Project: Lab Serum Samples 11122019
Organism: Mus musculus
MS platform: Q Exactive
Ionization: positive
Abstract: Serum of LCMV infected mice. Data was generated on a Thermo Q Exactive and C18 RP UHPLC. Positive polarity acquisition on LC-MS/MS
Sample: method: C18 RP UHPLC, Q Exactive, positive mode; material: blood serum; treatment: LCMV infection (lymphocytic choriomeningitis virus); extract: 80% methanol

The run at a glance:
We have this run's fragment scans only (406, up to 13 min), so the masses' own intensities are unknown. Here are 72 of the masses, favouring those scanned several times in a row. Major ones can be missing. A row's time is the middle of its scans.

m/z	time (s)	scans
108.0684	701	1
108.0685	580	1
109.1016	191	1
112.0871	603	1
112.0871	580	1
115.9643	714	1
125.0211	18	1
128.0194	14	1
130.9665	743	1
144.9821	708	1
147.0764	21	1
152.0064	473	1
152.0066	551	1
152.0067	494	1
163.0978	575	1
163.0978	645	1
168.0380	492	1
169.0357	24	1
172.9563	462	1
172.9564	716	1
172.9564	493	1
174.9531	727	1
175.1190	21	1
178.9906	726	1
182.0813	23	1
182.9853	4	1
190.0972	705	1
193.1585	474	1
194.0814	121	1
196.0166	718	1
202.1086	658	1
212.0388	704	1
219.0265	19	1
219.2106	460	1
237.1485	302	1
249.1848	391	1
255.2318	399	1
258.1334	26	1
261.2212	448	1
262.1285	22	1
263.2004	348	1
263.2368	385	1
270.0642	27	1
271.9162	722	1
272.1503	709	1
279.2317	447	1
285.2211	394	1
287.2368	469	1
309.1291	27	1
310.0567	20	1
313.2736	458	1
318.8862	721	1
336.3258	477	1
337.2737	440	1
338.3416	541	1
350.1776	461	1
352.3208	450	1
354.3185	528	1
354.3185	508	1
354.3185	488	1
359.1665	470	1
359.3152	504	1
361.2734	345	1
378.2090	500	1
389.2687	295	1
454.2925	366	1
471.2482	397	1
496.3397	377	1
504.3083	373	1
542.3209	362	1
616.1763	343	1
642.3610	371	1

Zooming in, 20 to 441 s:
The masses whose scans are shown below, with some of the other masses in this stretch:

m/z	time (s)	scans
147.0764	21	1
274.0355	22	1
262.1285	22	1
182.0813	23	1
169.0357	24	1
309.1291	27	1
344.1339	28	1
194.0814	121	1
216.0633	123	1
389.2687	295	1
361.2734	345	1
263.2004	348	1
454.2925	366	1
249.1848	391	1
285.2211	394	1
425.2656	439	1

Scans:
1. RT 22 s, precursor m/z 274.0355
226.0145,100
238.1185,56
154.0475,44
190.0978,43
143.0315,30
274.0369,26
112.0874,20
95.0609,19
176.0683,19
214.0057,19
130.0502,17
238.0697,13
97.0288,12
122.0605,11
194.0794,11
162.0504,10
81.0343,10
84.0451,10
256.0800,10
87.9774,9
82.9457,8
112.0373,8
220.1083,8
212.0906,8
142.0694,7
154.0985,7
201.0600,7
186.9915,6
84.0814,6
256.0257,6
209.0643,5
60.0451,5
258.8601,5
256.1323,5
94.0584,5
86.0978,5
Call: Precursor loses SO3 to 194.0794. Small ions: 95.0609 C5H7N2+, 60.0451 C2H6NO+.

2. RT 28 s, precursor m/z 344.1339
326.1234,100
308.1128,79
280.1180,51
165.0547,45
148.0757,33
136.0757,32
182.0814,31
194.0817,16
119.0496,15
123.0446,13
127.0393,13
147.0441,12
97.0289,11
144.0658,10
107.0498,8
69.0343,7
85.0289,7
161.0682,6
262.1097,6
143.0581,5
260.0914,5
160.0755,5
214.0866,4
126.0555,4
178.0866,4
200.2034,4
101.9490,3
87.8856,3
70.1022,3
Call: Ion C15H22NO8+, likely [M+H]+ of C15H21NO8; structure open. Class: Carboxylic acids and derivatives.
Peak assignments: 326.1234 C15H20NO7+ (loss of H2O) | 308.1128 C15H18NO6+ (loss of 2 H2O) | 280.1180 C14H18NO5+ (loss of CH2O2 + H2O) | 214.0866 C13H12NO2+ | 194.0817 C10H12NO3+ | 182.0814 C9H12NO3+ | 165.0547 C9H9O3+ | 160.0755 C10H10NO+ | 148.0757 C9H10NO+ | 147.0441 C9H7O2+ | 144.0658 C6H10NO3+ | 136.0757 C8H10NO+ | 127.0393 C6H7O3+ | 126.0555 C6H8NO2+ | 123.0446 C7H7O2+ | 119.0496 C8H7O+ | 107.0498 C7H7O+ | 97.0289 C5H5O2+ | 85.0289 C4H5O2+ | 69.0343 C4H5O+
Chance of each structure for C15H21NO8 [M+H]+: N-(1-deoxy-fructopyranos-1-yl)-tyrosine betaine, O=C(O)C(Cc1ccc(O)cc1)NCC1(O)OCC(O)C(O)C1O 0.18 | N-Fructosyl tyrosine, O=C(O)C(Cc1ccc(O)cc1)NCC1(O)OC(CO)C(O)C1O 0.17 | O=C(O)C(Cc1ccc(O)cc1)NCC(=O)C(O)C(O)C(O)CO 0.03 | other 0.62

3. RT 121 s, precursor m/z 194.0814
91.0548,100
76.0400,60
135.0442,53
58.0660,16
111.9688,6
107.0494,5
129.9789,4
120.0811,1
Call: Best structure, with high confidence: Phenylacetylglycine, O=C(O)CNC(=O)Cc1ccccc1 (C10H11NO3, [M+H]+). Class: Carboxylic acids and derivatives.
Peak assignments: 135.0442 C8H7O2+ (loss of C2H5NO) | 107.0494 C7H7O+ (loss of C3H5NO2) | 91.0548 C7H7+ benzyl/tropylium | 76.0400 C2H6NO2+ | 58.0660 C3H8N+
Chance of each structure for C10H11NO3 [M+H]+: Phenylacetylglycine, O=C(O)CNC(=O)Cc1ccccc1 0.92 | other 0.08

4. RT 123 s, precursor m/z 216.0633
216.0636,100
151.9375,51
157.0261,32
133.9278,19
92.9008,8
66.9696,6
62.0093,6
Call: Comes out with scan 3, and the two masses fit one molecule, C10H11NO3, as [M+H]+ there and [M+Na]+ here. So this ion is probably C10H11NNaO3+.

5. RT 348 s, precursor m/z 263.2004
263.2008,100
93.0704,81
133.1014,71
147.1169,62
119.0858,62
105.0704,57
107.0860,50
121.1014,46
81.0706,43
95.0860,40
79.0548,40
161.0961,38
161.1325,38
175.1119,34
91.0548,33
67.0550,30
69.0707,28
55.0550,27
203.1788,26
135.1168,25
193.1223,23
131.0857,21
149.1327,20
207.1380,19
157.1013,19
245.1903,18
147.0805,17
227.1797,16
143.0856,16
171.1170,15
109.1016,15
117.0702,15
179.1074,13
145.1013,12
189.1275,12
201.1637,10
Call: Tentatively the lipid FA 17:3;O (C17H28O3, [M+H-H2O]+).
Peak assignments: 263.2008 C17H27O2+ (precursor) | 245.1903 C17H25O+ (loss of H2O) | 227.1797 C17H23+ (loss of 2 H2O) | 207.1380 C13H19O2+ (loss of C4H8) | 201.1637 C15H21+ (loss of C2H6O2) | 193.1223 C12H17O2+ (loss of C5H10) | 189.1275 C13H17O+ (loss of C4H10O) | 179.1074 C11H15O2+ (loss of C6H12) | 175.1119 C12H15O+ (loss of C5H12O) | 161.1325 C12H17+ | 161.0961 C11H13O+ | 149.1327 C11H17+ | 147.1169 C11H15+ | 147.0805 C10H11O+ | 145.1013 C11H13+ | 143.0856 C11H11+ | 135.1168 C10H15+ | 133.1014 C10H13+ | 131.0857 C10H11+ | 121.1014 C9H13+ | 119.0858 C9H11+ | 117.0702 C9H9+ | 109.1016 C8H13+ | 107.0860 C8H11+ | 105.0704 C8H9+ | 95.0860 C7H11+ | 93.0704 C7H9+ | 91.0548 C7H7+ | 81.0706 C6H9+ | 79.0548 C6H7+ | 69.0707 C5H9+ | 67.0550 C5H7+ | 55.0550 C4H7+

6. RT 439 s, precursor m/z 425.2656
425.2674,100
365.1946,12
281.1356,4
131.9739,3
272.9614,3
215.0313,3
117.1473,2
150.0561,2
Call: Composition C25H38NaO4+; not identified further. This ion alone may not settle the call.

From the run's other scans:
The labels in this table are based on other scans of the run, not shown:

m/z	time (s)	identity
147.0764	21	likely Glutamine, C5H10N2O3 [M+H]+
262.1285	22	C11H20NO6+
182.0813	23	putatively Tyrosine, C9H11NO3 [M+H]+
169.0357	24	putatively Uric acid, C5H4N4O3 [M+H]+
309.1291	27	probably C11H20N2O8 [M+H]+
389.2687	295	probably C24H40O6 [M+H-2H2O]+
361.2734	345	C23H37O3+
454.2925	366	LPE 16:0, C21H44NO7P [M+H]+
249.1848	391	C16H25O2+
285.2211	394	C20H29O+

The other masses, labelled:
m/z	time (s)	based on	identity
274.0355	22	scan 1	not assigned
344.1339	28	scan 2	probably C15H21NO8 [M+H]+
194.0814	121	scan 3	Phenylacetylglycine, C10H11NO3 [M+H]+
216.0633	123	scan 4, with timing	probably [M+Na]+ of the molecule that gives 194.0814 (Phenylacetylglycine)
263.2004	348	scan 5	tentatively FA 17:3;O, C17H28O3 [M+H-H2O]+
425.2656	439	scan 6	probably C25H38NaO4+

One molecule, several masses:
- At 121 s, 2 masses probably come from one molecule, Phenylacetylglycine (C10H11NO3): 194.0814 [M+H]+ and 216.0633 [M+Na]+.